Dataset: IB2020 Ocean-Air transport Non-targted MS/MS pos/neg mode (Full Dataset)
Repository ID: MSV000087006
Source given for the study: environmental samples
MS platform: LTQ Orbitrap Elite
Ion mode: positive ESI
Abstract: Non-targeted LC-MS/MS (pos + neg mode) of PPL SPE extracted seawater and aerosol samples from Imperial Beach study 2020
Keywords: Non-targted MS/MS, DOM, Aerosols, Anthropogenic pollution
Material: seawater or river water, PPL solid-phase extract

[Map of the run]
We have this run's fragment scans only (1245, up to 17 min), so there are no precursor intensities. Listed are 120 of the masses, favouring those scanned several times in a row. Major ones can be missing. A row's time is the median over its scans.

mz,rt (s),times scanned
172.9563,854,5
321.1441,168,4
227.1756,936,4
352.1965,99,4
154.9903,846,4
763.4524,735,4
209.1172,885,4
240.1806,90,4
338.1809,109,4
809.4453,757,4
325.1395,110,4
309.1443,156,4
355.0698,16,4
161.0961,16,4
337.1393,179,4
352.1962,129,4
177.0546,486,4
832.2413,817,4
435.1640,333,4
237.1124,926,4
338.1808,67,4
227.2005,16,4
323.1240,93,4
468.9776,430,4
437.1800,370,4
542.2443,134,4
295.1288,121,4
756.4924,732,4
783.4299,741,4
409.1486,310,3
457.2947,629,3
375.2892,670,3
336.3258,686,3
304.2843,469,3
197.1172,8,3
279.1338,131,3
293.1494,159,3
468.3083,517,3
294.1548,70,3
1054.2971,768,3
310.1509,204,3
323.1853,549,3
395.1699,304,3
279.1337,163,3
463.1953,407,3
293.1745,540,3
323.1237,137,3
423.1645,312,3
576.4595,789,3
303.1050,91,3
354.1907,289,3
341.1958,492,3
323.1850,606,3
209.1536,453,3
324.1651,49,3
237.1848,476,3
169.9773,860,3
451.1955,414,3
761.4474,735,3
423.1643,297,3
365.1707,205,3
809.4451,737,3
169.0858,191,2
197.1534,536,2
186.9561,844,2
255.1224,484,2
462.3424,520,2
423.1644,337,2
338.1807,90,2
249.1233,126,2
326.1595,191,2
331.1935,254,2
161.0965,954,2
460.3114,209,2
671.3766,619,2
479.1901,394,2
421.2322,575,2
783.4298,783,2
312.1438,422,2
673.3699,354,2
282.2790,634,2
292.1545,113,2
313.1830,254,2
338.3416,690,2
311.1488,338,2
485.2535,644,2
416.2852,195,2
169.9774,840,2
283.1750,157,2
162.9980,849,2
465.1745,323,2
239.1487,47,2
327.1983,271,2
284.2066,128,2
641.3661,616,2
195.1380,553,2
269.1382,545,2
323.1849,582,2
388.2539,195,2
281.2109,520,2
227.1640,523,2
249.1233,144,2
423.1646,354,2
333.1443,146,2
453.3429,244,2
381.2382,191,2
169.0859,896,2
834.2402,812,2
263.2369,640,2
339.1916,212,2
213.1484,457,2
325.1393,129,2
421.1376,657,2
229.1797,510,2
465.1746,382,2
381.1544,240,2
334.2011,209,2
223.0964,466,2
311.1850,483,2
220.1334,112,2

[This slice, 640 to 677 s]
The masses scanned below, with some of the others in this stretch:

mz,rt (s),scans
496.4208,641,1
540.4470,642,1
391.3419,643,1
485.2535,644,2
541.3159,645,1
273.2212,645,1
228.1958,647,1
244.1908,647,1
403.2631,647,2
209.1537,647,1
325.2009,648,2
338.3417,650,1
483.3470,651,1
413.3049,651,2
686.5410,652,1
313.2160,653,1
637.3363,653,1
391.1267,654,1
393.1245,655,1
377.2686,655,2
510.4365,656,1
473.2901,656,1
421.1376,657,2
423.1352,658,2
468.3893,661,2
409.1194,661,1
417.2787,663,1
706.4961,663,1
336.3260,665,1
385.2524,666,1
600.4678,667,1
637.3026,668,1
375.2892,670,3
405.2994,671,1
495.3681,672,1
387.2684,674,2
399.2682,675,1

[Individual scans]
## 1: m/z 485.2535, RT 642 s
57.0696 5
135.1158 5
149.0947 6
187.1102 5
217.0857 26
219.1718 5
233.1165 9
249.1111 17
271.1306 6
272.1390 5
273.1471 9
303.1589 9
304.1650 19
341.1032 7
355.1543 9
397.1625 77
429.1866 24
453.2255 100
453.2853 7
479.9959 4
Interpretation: Ion formula probably C28H37O7+. Confidence 0.51.
Peak formulas, by exact mass: 57.0696 C4H9+; 135.1158 C10H15+; 149.0947 C10H13O+; 187.1102 C13H15O+; 217.0857 C13H13O3+; 233.1165 C14H17O3+; 249.1111 C14H17O4+; 273.1471 C17H21O3+; 304.1650 C18H24O4+•; 397.1625 C23H25O6+ loss of C5H12O; 453.2255 C27H33O6+ loss of CH4O

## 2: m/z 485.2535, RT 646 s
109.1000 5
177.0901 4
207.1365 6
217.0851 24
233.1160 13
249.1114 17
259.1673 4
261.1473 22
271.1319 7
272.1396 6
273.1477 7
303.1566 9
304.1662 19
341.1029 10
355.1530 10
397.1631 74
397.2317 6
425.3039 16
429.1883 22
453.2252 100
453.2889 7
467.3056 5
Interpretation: Candidate ion formulas, none certain: C28H37O7+, score 0.68. Assuming C28H37O7+: assigned ions: 453.2252 C27H33O6+, 429.1883 C24H29O7+, 397.1631 C23H25O6+, 355.1530 C21H23O5+, 273.1477 C17H21O3+, 271.1319 C17H19O3+, 261.1473 C16H21O3+, 259.1673 C17H23O2+, 249.1114 C14H17O4+, 233.1160 C14H17O3+, 217.0851 C13H13O3+, 207.1365 C13H19O2+, 177.0901 C11H13O2+, 109.1000 C8H13+. Mass differences fit CH4O to 453.2252.

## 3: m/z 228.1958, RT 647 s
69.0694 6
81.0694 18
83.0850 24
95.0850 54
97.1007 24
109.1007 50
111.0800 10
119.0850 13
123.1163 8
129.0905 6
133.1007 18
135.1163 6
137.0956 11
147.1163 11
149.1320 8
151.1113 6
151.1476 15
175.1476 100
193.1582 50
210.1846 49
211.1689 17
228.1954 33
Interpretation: Composition C13H26NO2+; not identified further. Confidence 1.00. Class: Fatty Acyls.
Peak formulas, by exact mass: 69.0694 C5H9+; 81.0694 C6H9+; 83.0850 C6H11+; 95.0850 C7H11+; 97.1007 C7H13+; 109.1007 C8H13+; 111.0800 C7H11O+; 119.0850 C9H11+; 123.1163 C9H15+; 129.0905 C7H13O2+ loss of C6H13N; 133.1007 C10H13+; 135.1163 C10H15+; 147.1163 C11H15+; 149.1320 C11H17+; 151.1113 C10H15O+; 151.1476 C11H19+ loss of C2H7NO2; 175.1476 C13H19+ loss of 2 H2O + NH3; 193.1582 C13H21O+ loss of H2O + NH3; 210.1846 C13H24NO+ loss of H2O; 211.1689 C13H23O2+ loss of NH3; 228.1954 precursor

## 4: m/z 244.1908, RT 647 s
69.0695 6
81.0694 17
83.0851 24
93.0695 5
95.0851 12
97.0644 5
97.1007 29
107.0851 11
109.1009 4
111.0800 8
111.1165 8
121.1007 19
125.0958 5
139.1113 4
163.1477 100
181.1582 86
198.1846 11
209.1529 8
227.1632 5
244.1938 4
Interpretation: Composition C13H26NO3+; not identified further. Confidence 1.00.
Peak formulas, by exact mass: 69.0695 C5H9+; 81.0694 C6H9+; 83.0851 C6H11+; 93.0695 C7H9+; 95.0851 C7H11+; 97.0644 C6H9O+; 97.1007 C7H13+; 107.0851 C8H11+; 109.1009 C8H13+; 111.0800 C7H11O+; 111.1165 C8H15+; 121.1007 C9H13+; 125.0958 C8H13O+; 139.1113 C9H15O+; 163.1477 C12H19+; 181.1582 C12H21O+ loss of CH5NO2; 198.1846 C12H24NO+ loss of CH2O2; 209.1529 C13H21O2+ loss of H2O + NH3; 227.1632 C13H23O3+ loss of NH3

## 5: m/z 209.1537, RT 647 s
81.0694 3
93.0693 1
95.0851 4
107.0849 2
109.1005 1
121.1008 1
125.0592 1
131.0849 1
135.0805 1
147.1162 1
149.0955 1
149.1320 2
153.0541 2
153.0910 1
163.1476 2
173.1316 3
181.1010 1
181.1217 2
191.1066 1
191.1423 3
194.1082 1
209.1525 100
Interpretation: Composition C13H21O2+; not identified further. Confidence 0.99.
Peak formulas, by exact mass: 81.0694 C6H9+; 93.0693 C7H9+; 95.0851 C7H11+; 107.0849 C8H11+; 109.1005 C8H13+; 121.1008 C9H13+ loss of C4H8O2; 125.0592 C7H9O2+ loss of C6H12; 131.0849 C10H11+; 135.0805 C9H11O+ loss of C4H10O; 147.1162 C11H15+ loss of C2H6O2; 149.0955 C10H13O+ loss of C3H8O; 149.1320 C11H17+ loss of C2H4O2; 153.0910 C9H13O2+ loss of C4H8; 163.1476 C12H19+ loss of CH2O2; 173.1316 C13H17+ loss of 2 H2O; 181.1217 C11H17O2+ loss of C2H4; 191.1423 C13H19O+ loss of H2O; 209.1525 precursor

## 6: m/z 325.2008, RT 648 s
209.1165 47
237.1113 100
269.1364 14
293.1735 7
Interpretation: C18H29O5+; most likely C18H28O5 as [M+H]+. No structure assigned. Confidence 0.82.
Peak formulas, by exact mass: 209.1165 C12H17O3+; 237.1113 C13H17O4+ loss of C5H12O; 269.1364 C14H21O5+ loss of C4H8; 293.1735 C17H25O4+ loss of CH4O

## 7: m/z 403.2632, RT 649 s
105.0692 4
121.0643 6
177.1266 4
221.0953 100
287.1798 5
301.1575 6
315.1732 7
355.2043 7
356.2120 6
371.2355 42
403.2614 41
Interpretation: Ion formula probably C28H35O2+. Confidence 0.61.
Peak formulas, by exact mass: 105.0692 C8H9+; 121.0643 C8H9O+; 177.1266 C12H17O+; 221.0953 C16H13O+; 301.1575 C22H21O+; 315.1732 C23H23O+ loss of C5H12O; 355.2043 C26H27O+; 371.2355 C27H31O+ loss of CH4O; 403.2614 precursor

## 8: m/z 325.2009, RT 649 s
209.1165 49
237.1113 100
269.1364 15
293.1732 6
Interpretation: C18H29O5+; most likely C18H28O5 as [M+H]+. No structure assigned. Confidence 0.83.
Peak formulas, by exact mass: 209.1165 C12H17O3+; 237.1113 C13H17O4+ loss of C5H12O; 269.1364 C14H21O5+ loss of C4H8; 293.1732 C17H25O4+ loss of CH4O

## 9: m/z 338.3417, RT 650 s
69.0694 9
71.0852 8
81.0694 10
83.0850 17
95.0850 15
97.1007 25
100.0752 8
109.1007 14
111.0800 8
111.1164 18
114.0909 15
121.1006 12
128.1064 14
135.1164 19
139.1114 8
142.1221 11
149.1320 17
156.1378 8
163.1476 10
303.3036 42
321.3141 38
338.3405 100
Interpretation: Lipid FA 22:1 amide (C22H43NO, [M+H]+), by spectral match.
Peak formulas, by exact mass: 69.0694 C5H9+; 71.0852 C5H11+; 81.0694 C6H9+; 83.0850 C6H11+; 95.0850 C7H11+; 97.1007 C7H13+; 100.0752 C5H10NO+; 109.1007 C8H13+; 111.0800 C7H11O+; 111.1164 C8H15+; 114.0909 C6H12NO+; 121.1006 C9H13+; 128.1064 C7H14NO+; 135.1164 C10H15+; 139.1114 C9H15O+; 142.1221 C8H16NO+; 149.1320 C11H17+; 156.1378 C9H18NO+; 163.1476 C12H19+; 303.3036 C22H39+ loss of H2O + NH3; 321.3141 C22H41O+ loss of NH3; 338.3405 precursor

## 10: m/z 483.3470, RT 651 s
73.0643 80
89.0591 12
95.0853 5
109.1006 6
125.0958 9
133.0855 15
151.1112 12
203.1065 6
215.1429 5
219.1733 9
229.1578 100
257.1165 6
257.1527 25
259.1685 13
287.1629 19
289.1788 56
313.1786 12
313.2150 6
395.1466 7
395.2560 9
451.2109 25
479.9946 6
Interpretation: Fragments with one fitting formula: 151.1112 C10H15O+, 133.0855 C6H13O3+, 125.0958 C8H13O+, 109.1006 C8H13+, 95.0853 C7H11+, 89.0591 C4H9O2+, 73.0643 C4H9O+. Commonly read as 133.0855 (polyethylene glycol unit), though other structures fit.

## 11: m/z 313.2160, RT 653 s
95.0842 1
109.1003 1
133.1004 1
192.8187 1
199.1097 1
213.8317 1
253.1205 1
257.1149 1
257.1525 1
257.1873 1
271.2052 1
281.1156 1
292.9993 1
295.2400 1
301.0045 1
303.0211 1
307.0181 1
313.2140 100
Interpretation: Ion formula probably C21H29O2+.

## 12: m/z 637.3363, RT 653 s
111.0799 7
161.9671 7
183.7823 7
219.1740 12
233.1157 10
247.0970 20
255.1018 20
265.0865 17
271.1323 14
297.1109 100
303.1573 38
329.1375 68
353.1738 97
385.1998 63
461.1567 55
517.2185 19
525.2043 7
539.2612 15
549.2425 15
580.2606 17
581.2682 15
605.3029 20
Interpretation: Fragments with one fitting formula: 111.0799 C7H11O+.

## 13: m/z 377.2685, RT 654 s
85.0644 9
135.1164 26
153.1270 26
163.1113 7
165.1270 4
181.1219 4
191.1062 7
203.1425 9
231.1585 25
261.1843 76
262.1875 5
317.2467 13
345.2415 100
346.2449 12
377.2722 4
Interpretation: C23H37O4+; most likely C23H36O4 as [M+H]+. No structure assigned. Confidence 0.95.
Peak formulas, by exact mass: 85.0644 C5H9O+; 135.1164 C10H15+; 153.1270 C10H17O+; 163.1113 C11H15O+; 165.1270 C11H17O+; 181.1219 C11H17O2+; 191.1062 C12H15O2+; 203.1425 C14H19O+; 231.1585 C12H23O4+; 261.1843 C17H25O2+; 317.2467 C21H33O2+ loss of C2H4O2; 345.2415 C22H33O3+ loss of CH4O

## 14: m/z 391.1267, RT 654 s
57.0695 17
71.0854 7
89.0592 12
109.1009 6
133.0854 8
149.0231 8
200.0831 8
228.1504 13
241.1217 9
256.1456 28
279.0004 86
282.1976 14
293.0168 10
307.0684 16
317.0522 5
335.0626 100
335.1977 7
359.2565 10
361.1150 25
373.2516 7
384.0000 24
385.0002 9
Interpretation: Mass differences fit CH2O to 361.1150, C4H8 to 335.0626. Fragments with one fitting formula: 133.0854 C6H13O3+, 109.1009 C8H13+, 89.0592 C4H9O2+, 71.0854 C5H11+, 57.0695 C4H9+.

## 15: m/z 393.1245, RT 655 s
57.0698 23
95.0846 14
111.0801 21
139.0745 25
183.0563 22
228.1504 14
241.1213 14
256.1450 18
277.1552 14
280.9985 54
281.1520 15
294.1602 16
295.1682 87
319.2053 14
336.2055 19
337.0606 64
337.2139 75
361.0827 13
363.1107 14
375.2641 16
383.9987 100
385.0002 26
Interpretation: Mass differences fit C4H8 to 337.0606. Fragments with one fitting formula: 111.0801 C7H11O+, 57.0698 C4H9+.

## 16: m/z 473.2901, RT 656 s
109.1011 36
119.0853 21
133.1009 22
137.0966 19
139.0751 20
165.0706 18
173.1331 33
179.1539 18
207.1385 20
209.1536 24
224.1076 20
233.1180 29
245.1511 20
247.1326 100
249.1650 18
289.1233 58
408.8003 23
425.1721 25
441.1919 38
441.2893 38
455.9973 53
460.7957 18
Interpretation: Fragments with one fitting formula: 139.0751 C8H11O2+, 133.1009 C10H13+, 119.0853 C9H11+, 109.1011 C8H13+.

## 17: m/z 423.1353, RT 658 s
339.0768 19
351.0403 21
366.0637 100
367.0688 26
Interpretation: Candidate ion formulas, none certain: C24H24O5P+, score 0.21; C14H23N4O11+, score 0.12.

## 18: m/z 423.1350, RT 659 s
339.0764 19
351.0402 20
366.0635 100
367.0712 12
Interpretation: Candidate ion formulas, none certain: C20H25Cl2N4O2+, score 0.25. Mass differences fit C4H8 to 367.0712.

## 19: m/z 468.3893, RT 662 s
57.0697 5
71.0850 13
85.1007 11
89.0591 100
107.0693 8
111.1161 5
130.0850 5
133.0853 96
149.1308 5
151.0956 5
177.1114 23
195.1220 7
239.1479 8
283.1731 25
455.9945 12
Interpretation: C24H54NO7+; most likely C24H50O7 as [M+NH4]+. No structure assigned. Confidence 0.81. Class: Organooxygen compounds.
Ranked candidates for C24H50O7 [M+NH4]+: Hexaethylene glycol monododecyl ether, CCCCCCCCCCCCOCCOCCOCCOCCOCCOCCO (0.38); CCCCCCCCCCC(C)OCCOCCOCCOCCOCCOCCO (in silico) (0.05); something else (0.57)
Peak formulas, by exact mass: 57.0697 C4H9+; 71.0850 C5H11+; 85.1007 C6H13+; 107.0693 C4H11O3+; 111.1161 C8H15+; 151.0956 C6H15O4+; 195.1220 C8H19O5+; 239.1479 C10H23O6+; 283.1731 C12H27O7+

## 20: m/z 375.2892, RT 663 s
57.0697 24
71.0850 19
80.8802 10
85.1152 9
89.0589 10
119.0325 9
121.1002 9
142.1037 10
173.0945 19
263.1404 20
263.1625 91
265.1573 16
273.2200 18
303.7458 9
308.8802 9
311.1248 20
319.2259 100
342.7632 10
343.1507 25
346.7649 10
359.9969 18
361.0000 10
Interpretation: Ion formula probably C24H39O3+. Confidence 0.81.
Peak formulas, by exact mass: 57.0697 C4H9+; 71.0850 C5H11+; 121.1002 C9H13+; 173.0945 C12H13O+; 263.1625 C16H23O3+; 273.2200 C19H29O+; 319.2259 C20H31O3+ loss of C4H8

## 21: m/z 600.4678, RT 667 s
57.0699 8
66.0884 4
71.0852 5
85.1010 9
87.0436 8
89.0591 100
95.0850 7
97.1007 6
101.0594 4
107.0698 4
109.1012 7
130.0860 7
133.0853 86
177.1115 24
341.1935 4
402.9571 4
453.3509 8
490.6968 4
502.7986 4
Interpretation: Composition C30H66NO10+; not identified further. Confidence 1.00.
Peak formulas, by exact mass: 57.0699 C4H9+; 71.0852 C5H11+; 85.1010 C6H13+; 87.0436 C4H7O2+; 89.0591 C4H9O2+; 95.0850 C7H11+; 97.1007 C7H13+; 101.0594 C5H9O2+; 107.0698 C4H11O3+; 109.1012 C8H13+; 133.0853 C6H13O3+; 177.1115 C8H17O4+

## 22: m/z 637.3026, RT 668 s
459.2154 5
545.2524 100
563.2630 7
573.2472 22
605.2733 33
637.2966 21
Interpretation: C37H41N4O6+; most likely C37H40N4O6 as [M+H]+. No structure assigned. Confidence 0.98.
Ranked candidates for C37H40N4O6 [M+H]+: C=Cc1c(C)c2cc3nc(c(CC(=O)OC)c4nc(cc5[nH]c(cc1[nH]2)c(C)c5CC)C(C)=C4C(=O)OC)C(=CCC(=O)OC)C3C (0.26); C=Cc1c(C)c2cc3nc(c(CCC(=O)OC)c4nc(cc5[nH]c(cc1[nH]2)c(C)c5CC)C(C)=C4C(=O)OC)C(CCC(=O)O)=C3C (0.03); something else (0.71)
Peak formulas, by exact mass: 545.2524 C34H33N4O3+ loss of C3H8O3; 563.2630 C34H35N4O4+ loss of C3H6O2; 573.2472 C35H33N4O4+; 605.2733 C36H37N4O5+ loss of CH4O; 637.2966 precursor

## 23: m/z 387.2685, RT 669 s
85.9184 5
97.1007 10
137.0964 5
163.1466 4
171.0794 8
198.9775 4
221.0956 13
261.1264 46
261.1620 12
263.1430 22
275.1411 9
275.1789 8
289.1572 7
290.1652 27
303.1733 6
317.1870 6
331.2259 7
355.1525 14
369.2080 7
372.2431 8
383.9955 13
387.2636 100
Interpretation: Fragments with one fitting formula: 171.0794 C12H11O+, 97.1007 C7H13+.

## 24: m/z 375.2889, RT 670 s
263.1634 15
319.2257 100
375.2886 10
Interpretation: Composition C24H39O3+; not identified further. Confidence 0.98.
Peak formulas, by exact mass: 263.1634 C16H23O3+; 319.2257 C20H31O3+ loss of C4H8; 375.2886 precursor

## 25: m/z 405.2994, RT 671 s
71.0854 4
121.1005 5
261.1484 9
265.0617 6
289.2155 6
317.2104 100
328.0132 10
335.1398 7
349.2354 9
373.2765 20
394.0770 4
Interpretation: Ion formula probably C25H41O4+. Confidence 0.59.
Peak formulas, by exact mass: 71.0854 C5H11+; 121.1005 C9H13+; 261.1484 C16H21O3+; 289.2155 C19H29O2+; 317.2104 C20H29O3+ loss of C5H12O; 349.2354 C21H33O4+ loss of C4H8

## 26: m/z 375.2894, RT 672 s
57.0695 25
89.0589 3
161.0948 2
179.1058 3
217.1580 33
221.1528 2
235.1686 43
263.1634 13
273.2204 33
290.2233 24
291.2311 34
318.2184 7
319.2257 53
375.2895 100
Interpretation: Ion formula probably C24H39O3+. Confidence 0.56.
Peak formulas, by exact mass: 57.0695 C4H9+; 161.0948 C11H13O+; 179.1058 C11H15O2+; 217.1580 C15H21O+; 221.1528 C14H21O2+; 235.1686 C15H23O2+; 263.1634 C16H23O3+; 273.2204 C19H29O+; 290.2233 C19H30O2+•; 291.2311 C19H31O2+ loss of C5H8O; 318.2184 C20H30O3+•; 319.2257 C20H31O3+ loss of C4H8; 375.2895 precursor

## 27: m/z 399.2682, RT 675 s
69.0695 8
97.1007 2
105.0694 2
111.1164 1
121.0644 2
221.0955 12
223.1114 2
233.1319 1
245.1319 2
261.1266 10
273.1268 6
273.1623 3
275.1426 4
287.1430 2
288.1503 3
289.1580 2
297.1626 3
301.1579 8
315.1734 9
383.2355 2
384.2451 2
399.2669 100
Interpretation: Level 4: C29H35O+.
Peak formulas, by exact mass: 69.0695 C5H9+; 97.1007 C7H13+; 105.0694 C8H9+; 111.1164 C8H15+; 121.0644 C8H9O+; 221.0955 C16H13O+; 223.1114 C16H15O+; 233.1319 C18H17+; 245.1319 C19H17+; 261.1266 C19H17O+; 273.1268 C20H17O+; 273.1623 C21H21+; 275.1426 C20H19O+; 288.1503 C21H20O+•; 289.1580 C21H21O+; 297.1626 C23H21+; 301.1579 C22H21O+ loss of C7H14; 315.1734 C23H23O+ loss of C6H12; 383.2355 C28H31O+ loss of CH4; 399.2669 precursor

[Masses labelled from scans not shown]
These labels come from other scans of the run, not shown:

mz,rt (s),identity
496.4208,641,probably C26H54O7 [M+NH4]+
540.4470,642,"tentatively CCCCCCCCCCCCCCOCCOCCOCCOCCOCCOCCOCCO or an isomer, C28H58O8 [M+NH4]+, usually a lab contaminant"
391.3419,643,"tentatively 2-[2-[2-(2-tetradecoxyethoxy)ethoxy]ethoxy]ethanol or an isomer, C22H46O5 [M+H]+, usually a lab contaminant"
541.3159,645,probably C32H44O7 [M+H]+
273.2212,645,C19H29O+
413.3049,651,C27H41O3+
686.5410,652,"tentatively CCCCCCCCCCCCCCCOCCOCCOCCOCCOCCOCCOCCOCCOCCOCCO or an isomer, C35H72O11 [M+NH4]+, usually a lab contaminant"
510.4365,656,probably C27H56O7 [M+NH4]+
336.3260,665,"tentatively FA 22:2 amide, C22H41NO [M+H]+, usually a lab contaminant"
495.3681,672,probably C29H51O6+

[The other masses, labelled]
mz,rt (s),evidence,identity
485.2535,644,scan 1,tentatively C28H37O7+
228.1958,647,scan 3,C13H26NO2+
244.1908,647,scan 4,C13H26NO3+
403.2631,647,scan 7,tentatively C28H35O2+
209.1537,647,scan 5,C13H21O2+
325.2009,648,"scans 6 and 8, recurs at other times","probably C18H28O5 [M+H]+ (perhaps background, or a peak's tail)"
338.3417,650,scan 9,"putatively FA 22:1 amide, C22H43NO [M+H]+, usually a lab contaminant"
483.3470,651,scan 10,unknown
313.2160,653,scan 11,tentatively C21H29O2+
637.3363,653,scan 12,unknown
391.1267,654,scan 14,unknown
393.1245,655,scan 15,unknown
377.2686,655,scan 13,probably C23H36O4 [M+H]+
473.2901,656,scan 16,unknown
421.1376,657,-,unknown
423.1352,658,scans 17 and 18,unknown
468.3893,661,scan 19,probably C24H50O7 [M+NH4]+
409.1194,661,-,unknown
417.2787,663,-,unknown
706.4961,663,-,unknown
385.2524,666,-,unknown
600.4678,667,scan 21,C30H66NO10+
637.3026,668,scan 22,probably C37H40N4O6 [M+H]+
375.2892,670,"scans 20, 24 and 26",tentatively C24H39O3+
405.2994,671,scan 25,tentatively C25H41O4+
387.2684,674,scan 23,unknown
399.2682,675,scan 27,C29H35O+